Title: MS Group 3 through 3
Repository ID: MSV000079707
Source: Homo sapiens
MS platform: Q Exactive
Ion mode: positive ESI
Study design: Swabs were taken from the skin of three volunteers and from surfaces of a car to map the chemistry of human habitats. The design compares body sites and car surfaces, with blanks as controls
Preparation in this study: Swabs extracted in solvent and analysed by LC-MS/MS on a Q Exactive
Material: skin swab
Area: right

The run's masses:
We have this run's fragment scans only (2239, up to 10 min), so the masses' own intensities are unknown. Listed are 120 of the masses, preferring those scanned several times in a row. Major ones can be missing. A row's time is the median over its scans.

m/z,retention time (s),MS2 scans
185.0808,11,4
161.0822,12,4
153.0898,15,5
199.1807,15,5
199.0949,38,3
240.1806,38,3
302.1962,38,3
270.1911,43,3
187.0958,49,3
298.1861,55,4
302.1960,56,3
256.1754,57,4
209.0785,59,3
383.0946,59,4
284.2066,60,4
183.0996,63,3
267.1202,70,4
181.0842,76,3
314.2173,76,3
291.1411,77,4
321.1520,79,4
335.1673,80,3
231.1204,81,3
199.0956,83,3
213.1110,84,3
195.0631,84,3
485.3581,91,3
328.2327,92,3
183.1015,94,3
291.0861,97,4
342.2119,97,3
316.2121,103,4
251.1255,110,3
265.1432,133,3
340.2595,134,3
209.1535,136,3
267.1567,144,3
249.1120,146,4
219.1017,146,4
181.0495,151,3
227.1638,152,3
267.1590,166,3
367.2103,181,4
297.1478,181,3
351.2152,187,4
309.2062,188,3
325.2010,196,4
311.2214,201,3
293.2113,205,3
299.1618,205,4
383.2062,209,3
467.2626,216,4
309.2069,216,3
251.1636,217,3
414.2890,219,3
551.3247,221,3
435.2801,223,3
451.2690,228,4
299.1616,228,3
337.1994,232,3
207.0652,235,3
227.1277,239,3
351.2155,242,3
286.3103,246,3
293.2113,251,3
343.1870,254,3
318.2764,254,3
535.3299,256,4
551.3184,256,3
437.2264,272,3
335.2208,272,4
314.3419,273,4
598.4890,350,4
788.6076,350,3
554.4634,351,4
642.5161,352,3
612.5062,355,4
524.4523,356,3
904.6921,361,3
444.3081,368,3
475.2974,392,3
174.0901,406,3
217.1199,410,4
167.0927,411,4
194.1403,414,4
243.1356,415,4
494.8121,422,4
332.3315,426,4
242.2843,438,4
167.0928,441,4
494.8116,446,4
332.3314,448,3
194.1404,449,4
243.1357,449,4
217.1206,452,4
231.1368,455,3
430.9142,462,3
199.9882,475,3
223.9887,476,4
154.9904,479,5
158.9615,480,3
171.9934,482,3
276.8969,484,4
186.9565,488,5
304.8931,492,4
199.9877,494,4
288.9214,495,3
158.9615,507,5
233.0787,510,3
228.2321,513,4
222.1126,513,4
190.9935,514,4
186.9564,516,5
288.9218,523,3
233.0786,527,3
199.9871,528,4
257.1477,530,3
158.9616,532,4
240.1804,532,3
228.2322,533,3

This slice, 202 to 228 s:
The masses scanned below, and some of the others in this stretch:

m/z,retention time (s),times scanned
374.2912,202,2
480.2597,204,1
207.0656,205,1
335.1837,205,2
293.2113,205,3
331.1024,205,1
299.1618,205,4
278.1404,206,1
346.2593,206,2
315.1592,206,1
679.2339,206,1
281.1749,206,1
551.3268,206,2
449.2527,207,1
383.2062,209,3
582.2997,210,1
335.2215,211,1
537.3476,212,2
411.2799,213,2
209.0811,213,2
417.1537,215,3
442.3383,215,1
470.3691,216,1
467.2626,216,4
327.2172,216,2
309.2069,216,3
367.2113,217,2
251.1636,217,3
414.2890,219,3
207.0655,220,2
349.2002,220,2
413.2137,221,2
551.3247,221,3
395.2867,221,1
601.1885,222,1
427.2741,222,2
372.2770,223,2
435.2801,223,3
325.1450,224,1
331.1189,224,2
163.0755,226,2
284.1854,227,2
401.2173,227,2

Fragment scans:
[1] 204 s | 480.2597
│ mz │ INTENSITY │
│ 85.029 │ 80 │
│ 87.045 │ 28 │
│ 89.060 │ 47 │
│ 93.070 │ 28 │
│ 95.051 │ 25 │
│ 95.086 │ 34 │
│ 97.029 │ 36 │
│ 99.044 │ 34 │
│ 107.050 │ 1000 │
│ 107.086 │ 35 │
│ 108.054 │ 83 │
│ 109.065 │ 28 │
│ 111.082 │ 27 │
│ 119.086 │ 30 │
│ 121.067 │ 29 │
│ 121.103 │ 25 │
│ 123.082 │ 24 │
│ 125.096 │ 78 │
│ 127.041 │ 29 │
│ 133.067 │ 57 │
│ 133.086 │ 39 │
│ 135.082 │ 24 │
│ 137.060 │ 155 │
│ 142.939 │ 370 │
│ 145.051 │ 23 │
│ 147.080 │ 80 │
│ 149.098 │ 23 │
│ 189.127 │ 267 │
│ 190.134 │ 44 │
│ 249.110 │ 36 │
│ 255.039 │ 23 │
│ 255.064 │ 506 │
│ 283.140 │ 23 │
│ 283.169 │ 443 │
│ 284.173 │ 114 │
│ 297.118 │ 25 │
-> [M+NH4]+ of C25H34O8; probably OCC1OC(OC(CCCCc2ccc(O)cc2)CCc2ccc(O)cc2)C(O)C(O)C1O or a near isomer. (p = 0.75). Class: Diarylheptanoids.
Assigned peaks: 85.029 = C4H5O2+; 89.060 = C4H9O2+; 107.050 = C7H7O+; 125.096 = C8H13O+; 137.060 = C8H9O2+; 147.080 = C10H11O+; 189.127 = C13H17O+; 283.169 = C19H23O2+

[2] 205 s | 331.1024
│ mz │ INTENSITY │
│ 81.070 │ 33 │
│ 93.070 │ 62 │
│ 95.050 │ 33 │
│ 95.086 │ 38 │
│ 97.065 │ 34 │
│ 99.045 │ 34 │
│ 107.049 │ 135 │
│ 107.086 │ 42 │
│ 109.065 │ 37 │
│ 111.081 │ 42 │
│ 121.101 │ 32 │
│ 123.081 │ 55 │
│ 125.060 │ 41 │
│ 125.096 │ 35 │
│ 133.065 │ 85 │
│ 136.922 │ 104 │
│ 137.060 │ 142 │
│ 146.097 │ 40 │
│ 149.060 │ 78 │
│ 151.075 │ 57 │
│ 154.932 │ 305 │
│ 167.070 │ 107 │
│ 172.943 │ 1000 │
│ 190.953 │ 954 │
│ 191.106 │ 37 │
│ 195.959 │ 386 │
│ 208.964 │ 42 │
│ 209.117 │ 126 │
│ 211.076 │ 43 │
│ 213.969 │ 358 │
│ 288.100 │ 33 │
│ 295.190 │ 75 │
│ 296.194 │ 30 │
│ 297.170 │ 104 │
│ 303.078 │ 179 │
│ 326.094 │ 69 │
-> Small ions: 123.081 C8H11O+, 107.049 C7H7O+, 93.070 C7H9+.

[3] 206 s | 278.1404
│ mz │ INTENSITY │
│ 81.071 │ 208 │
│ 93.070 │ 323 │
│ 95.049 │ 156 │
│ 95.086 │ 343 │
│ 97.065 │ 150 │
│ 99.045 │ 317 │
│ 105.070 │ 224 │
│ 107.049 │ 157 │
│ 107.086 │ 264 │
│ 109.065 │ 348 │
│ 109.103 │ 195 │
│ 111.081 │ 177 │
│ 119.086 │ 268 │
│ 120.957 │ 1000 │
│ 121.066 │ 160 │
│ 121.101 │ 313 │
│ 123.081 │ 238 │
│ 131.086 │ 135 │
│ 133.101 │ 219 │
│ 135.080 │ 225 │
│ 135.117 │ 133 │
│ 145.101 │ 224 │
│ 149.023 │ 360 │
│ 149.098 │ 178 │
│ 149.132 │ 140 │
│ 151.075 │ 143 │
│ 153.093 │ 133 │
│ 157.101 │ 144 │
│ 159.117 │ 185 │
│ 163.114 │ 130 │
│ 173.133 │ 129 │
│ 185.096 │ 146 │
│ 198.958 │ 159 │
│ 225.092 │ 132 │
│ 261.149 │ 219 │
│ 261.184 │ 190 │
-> Neutral losses: C5H7NO3 to 149.098. Small ions: 173.133 C13H17+, 159.117 C12H15+, 157.101 C12H13+, 149.132 C11H17+, 145.101 C11H13+, 135.117 C10H15+, 131.086 C10H11+, 123.081 C8H11O+, 121.101 C9H13+, 119.086 C9H11+, 111.081 C7H11O+, 109.065 C7H9O+, 107.086 C8H11+, 107.049 C7H7O+, 105.070 C8H9+, 99.045 C5H7O2+, 97.065 C6H9O+, 95.086 C7H11+, 95.049 C6H7O+, 93.070 C7H9+, 81.071 C6H9+.

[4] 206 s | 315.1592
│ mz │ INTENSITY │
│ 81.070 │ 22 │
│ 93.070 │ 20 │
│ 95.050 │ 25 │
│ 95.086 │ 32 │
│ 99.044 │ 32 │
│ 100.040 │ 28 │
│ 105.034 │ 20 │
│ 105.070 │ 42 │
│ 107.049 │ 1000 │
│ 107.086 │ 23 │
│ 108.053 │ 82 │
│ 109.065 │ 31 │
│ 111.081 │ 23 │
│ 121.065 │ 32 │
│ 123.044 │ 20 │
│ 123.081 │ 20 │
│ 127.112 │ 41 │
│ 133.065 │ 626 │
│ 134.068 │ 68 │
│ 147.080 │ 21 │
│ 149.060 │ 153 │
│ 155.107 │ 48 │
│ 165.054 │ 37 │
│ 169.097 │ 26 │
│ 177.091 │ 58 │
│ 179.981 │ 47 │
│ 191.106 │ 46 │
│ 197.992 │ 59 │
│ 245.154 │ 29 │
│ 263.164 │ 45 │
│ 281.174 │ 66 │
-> Level 3: C19H22O4 | [M+H]+ | Platyphyllonol or isomer | O=C(CCc1ccc(O)cc1)CC(O)CCc1ccc(O)cc1. Class: Diarylheptanoids.
Assigned peaks: 105.070 = C8H9+; 107.049 = C7H7O+; 121.065 = C8H9O+; 133.065 = C9H9O+

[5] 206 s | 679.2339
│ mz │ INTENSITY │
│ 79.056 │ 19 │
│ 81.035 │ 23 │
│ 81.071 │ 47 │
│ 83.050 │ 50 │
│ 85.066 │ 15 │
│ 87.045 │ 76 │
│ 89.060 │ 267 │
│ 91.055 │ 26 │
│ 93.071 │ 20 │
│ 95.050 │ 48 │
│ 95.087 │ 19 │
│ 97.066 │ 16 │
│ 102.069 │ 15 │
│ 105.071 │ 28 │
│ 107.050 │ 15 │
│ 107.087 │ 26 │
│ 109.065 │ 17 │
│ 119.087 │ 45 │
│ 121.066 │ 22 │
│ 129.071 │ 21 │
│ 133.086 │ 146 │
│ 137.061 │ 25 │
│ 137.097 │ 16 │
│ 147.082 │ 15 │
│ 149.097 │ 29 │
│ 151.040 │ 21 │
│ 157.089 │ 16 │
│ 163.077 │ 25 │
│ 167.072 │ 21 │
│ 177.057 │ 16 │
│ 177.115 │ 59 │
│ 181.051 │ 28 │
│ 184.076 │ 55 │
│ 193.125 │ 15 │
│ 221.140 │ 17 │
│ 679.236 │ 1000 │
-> Best ion formula, uncertain: C34H40NaO13+. Another ion of the same compound would help confirm this.

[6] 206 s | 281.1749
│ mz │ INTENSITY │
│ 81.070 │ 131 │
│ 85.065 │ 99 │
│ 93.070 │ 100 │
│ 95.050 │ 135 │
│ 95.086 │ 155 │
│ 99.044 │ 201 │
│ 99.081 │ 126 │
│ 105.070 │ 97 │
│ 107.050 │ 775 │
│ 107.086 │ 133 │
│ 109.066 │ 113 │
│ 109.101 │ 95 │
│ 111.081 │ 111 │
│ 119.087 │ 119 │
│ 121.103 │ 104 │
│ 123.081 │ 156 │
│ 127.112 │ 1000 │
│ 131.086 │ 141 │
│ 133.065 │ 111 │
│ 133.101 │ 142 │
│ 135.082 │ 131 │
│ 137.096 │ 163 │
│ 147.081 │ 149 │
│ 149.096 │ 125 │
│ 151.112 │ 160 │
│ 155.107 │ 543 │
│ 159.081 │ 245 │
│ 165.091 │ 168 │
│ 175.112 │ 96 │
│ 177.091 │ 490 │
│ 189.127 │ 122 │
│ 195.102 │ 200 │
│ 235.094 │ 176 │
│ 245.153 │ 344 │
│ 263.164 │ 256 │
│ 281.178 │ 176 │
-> Composition C16H25O4+; not identified further. (p = 1.00).
Assigned peaks: 81.070 = C6H9+; 85.065 = C5H9O+; 93.070 = C7H9+; 95.050 = C6H7O+; 95.086 = C7H11+; 99.044 = C5H7O2+; 99.081 = C6H11O+; 105.070 = C8H9+; 107.050 = C7H7O+; 107.086 = C8H11+; 109.101 = C8H13+; 111.081 = C7H11O+; 123.081 = C8H11O+; 127.112 = C8H15O+; 131.086 = C10H11+; 133.065 = C9H9O+; 137.096 = C9H13O+; 147.081 = C10H11O+; 149.096 = C10H13O+; 151.112 = C10H15O+; 155.107 = C9H15O2+; 165.091 = C10H13O2+; 175.112 = C12H15O+; 177.091 = C11H13O2+; 189.127 = C13H17O+ loss of C3H8O3; 195.102 = C11H15O3+ loss of C5H10O; 245.153 = C16H21O2+ loss of 2 H2O; 263.164 = C16H23O3+ loss of H2O; 281.178 = precursor

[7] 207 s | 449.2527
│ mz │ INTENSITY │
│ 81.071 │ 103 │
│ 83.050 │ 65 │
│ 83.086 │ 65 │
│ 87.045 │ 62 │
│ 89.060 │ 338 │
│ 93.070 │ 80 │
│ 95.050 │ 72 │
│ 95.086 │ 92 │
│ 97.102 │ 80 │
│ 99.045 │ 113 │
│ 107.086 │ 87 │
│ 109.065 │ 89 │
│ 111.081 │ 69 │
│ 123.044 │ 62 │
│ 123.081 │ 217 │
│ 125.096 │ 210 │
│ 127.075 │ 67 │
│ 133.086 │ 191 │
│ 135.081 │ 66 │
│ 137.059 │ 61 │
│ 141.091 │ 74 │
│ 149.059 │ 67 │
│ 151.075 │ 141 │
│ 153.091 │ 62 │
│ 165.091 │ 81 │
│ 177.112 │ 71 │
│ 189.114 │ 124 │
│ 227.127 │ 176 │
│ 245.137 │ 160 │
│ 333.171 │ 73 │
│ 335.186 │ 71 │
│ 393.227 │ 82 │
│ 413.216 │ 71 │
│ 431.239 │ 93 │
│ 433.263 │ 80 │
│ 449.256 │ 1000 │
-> Precursor ion composition C25H37O7+; no structure assigned.
Assigned peaks: 81.071 = C6H9+; 83.050 = C5H7O+; 83.086 = C6H11+; 87.045 = C4H7O2+; 93.070 = C7H9+; 95.050 = C6H7O+; 95.086 = C7H11+; 97.102 = C7H13+; 99.045 = C5H7O2+; 107.086 = C8H11+; 109.065 = C7H9O+; 111.081 = C7H11O+; 123.044 = C7H7O2+; 123.081 = C8H11O+; 125.096 = C8H13O+; 127.075 = C7H11O2+; 135.081 = C9H11O+; 137.059 = C8H9O2+; 141.091 = C8H13O2+; 149.059 = C9H9O2+; 151.075 = C9H11O2+; 153.091 = C9H13O2+; 165.091 = C10H13O2+; 227.127 = C12H19O4+; 245.137 = C12H21O5+; 333.171 = C19H25O5+; 335.186 = C19H27O5+; 393.227 = C22H33O6+ loss of C3H4O; 449.256 = precursor

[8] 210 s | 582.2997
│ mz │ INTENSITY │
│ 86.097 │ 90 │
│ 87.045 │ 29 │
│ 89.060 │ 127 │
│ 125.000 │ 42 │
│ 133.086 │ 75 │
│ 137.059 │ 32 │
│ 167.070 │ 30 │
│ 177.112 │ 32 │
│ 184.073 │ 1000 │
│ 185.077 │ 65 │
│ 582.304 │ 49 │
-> Small ions: 89.060 C4H9O2+, 86.097 C5H12N+. Candidate ion formulas, none certain: C26H45N3NaO10+, score 0.19.

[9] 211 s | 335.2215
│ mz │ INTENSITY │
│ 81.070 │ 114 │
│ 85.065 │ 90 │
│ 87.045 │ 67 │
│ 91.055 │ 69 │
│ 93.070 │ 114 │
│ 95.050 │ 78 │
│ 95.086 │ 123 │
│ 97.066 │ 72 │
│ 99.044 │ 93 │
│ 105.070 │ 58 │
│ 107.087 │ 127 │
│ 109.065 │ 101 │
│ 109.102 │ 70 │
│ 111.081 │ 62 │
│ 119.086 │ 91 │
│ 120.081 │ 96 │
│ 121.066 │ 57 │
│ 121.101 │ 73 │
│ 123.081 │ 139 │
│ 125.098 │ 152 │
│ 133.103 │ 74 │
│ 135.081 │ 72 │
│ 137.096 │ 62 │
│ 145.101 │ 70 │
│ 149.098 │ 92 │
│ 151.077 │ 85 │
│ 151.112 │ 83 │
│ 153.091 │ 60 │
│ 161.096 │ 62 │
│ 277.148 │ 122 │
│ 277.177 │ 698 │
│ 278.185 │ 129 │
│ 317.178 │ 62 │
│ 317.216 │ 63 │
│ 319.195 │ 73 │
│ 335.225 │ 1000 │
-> Small ions: 151.112 C10H15O+, 145.101 C11H13+, 137.096 C9H13O+, 135.081 C9H11O+, 123.081 C8H11O+, 121.101 C9H13+, 120.081 C8H10N+, 119.086 C9H11+, 111.081 C7H11O+, 109.102 C8H13+, 109.065 C7H9O+, 105.070 C8H9+, 99.044 C5H7O2+, 95.086 C7H11+, 95.050 C6H7O+, 93.070 C7H9+, 91.055 C7H7+, 87.045 C4H7O2+, 85.065 C5H9O+, 81.070 C6H9+.

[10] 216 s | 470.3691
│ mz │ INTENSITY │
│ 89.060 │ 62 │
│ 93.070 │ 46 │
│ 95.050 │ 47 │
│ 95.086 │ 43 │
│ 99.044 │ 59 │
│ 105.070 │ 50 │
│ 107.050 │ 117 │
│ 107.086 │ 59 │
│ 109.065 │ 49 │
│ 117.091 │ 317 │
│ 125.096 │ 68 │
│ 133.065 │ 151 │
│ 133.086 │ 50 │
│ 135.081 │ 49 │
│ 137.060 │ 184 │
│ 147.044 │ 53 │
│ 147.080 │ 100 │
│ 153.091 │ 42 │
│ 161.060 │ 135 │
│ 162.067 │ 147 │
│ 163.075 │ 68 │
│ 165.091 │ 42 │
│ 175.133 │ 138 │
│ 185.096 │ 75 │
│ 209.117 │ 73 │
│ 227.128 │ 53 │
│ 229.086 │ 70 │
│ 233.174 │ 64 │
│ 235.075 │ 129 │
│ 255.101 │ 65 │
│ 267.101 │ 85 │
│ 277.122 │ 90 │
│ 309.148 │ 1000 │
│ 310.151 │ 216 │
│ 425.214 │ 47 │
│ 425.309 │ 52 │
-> Small ions: 125.096 C8H13O+, 117.091 C6H13O2+, 107.086 C8H11+, 107.050 C7H7O+, 105.070 C8H9+, 99.044 C5H7O2+, 89.060 C4H9O2+.

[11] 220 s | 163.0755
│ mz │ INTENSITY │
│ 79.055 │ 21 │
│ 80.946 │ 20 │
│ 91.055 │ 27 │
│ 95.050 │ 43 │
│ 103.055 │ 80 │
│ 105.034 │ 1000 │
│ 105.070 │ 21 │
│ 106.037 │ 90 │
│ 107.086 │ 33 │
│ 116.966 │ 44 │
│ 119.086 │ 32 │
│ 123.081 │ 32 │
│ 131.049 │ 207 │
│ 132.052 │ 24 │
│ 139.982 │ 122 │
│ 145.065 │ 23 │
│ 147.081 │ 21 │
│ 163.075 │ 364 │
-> Composition C10H11O2+; not identified further. (p = 1.00).
Assigned peaks: 95.050 = C6H7O+ loss of C4H4O; 103.055 = C8H7+ loss of C2H4O2; 105.034 = C7H5O+ loss of C3H6O; 131.049 = C9H7O+ loss of CH4O; 163.075 = precursor

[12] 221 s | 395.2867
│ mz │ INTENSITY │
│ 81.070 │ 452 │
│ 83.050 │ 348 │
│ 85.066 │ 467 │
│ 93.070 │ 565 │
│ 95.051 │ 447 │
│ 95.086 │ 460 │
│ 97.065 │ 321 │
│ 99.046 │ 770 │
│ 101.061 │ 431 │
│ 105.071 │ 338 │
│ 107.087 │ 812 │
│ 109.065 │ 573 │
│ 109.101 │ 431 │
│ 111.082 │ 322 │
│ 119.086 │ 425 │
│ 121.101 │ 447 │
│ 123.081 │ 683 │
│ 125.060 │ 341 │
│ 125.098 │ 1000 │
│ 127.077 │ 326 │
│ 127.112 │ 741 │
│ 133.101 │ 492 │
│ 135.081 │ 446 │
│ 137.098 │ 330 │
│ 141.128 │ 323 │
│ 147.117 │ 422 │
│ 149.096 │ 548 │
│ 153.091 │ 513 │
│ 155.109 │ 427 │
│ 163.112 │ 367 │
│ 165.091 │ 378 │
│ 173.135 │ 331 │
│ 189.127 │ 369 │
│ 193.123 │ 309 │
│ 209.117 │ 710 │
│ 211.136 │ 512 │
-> Small ions: 149.096 C10H13O+, 147.117 C11H15+, 141.128 C9H17O+, 135.081 C9H11O+, 127.112 C8H15O+, 125.060 C7H9O2+, 123.081 C8H11O+, 121.101 C9H13+, 119.086 C9H11+, 109.101 C8H13+, 109.065 C7H9O+, 97.065 C6H9O+, 95.086 C7H11+, 93.070 C7H9+, 83.050 C5H7O+, 81.070 C6H9+.

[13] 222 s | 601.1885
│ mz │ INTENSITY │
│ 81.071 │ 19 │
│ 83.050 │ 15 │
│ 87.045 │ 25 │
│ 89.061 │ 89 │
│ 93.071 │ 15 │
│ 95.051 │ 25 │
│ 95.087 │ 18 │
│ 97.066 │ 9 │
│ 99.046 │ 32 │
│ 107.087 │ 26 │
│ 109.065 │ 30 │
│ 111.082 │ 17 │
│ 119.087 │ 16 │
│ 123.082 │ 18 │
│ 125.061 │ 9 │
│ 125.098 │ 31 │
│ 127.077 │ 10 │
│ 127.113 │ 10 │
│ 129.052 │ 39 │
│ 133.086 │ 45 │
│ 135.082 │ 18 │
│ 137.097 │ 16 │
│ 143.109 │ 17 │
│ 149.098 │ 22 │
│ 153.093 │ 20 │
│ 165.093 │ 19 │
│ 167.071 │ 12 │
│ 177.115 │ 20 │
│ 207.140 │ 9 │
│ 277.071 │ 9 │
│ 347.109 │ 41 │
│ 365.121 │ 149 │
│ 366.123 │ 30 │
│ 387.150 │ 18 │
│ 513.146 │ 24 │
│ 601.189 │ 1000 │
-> Best ion formula, uncertain: C28H34NaO13+. This scan alone may not settle the call.

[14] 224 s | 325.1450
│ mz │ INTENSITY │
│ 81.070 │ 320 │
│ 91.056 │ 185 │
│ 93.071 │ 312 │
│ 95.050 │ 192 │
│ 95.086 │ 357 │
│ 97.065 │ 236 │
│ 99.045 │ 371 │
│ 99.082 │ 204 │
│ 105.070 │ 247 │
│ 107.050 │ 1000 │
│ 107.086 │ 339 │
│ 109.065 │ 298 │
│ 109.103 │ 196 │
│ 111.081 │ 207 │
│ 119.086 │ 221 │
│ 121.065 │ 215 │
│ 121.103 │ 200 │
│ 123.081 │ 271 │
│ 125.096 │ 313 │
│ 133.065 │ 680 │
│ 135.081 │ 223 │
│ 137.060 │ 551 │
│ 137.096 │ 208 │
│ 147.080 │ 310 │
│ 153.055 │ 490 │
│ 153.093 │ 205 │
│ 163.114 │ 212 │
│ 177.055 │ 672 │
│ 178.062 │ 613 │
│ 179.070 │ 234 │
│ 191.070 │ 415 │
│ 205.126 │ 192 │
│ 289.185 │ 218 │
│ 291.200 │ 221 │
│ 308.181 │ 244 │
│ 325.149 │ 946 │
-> Small ions: 137.096 C9H13O+, 135.081 C9H11O+, 125.096 C8H13O+, 123.081 C8H11O+, 121.065 C8H9O+, 119.086 C9H11+, 111.081 C7H11O+, 109.065 C7H9O+, 107.086 C8H11+, 107.050 C7H7O+, 105.070 C8H9+, 99.045 C5H7O2+, 97.065 C6H9O+, 95.086 C7H11+, 95.050 C6H7O+, 81.070 C6H9+.

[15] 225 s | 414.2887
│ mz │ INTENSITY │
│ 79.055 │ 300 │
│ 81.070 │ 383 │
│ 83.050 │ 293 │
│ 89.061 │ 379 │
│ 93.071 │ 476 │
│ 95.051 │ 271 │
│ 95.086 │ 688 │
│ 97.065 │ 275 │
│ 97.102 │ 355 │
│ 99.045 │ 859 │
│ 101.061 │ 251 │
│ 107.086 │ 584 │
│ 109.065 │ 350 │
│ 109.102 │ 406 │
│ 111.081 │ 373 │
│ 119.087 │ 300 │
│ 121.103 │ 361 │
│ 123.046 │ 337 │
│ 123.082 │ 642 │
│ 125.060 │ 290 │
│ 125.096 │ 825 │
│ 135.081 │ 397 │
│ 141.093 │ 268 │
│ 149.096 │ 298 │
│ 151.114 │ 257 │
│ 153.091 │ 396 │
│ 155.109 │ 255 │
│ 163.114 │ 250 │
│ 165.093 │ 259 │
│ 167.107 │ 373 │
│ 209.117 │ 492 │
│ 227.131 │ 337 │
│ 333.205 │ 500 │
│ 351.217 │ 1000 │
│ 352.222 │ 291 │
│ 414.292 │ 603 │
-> Small ions: 149.096 C10H13O+, 135.081 C9H11O+, 125.096 C8H13O+, 125.060 C7H9O2+, 111.081 C7H11O+, 109.102 C8H13+, 109.065 C7H9O+, 107.086 C8H11+, 99.045 C5H7O2+, 97.102 C7H13+, 97.065 C6H9O+, 95.086 C7H11+, 83.050 C5H7O+, 81.070 C6H9+, 79.055 C6H7+.

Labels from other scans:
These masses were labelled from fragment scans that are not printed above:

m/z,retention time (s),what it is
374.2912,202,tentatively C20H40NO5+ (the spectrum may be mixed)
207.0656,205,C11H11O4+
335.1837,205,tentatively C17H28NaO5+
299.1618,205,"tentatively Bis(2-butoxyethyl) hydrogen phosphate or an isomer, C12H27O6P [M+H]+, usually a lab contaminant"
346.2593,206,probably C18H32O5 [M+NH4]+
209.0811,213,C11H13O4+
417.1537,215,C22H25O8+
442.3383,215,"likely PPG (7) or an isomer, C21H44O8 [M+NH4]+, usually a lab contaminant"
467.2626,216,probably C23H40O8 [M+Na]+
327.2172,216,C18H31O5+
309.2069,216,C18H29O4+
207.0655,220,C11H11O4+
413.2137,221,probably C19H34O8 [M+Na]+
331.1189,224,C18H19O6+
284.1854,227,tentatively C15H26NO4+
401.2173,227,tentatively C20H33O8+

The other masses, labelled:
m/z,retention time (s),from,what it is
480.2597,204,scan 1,"likely OCC1OC(OC(CCCCc2ccc(O)cc2)CCc2ccc(O)cc2)C(O)C(O)C1O or an isomer, C25H34O8 [M+NH4]+"
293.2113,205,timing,probably [M+H-2H2O]+ of the molecule that gives 346.2593 (C18H32O5)
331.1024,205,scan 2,no label
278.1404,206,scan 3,no label
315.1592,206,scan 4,"tentatively Platyphyllonol or an isomer, C19H22O4 [M+H]+"
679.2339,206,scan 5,tentatively C34H40NaO13+
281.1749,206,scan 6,C16H25O4+
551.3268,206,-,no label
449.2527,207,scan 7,C25H37O7+
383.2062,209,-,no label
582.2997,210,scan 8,no label
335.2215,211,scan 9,no label
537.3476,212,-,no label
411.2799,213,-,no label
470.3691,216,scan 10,no label
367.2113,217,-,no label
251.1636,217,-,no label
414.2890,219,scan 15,no label
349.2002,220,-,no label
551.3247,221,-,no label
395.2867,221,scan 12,no label
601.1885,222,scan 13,tentatively C28H34NaO13+
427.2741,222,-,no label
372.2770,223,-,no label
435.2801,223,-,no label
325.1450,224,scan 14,no label
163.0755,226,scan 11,C10H11O2+

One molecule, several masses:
- At 206 s, 2 masses probably come from one molecule, C18H32O5: 346.2593 [M+NH4]+ and 293.2113 [M+H-2H2O]+.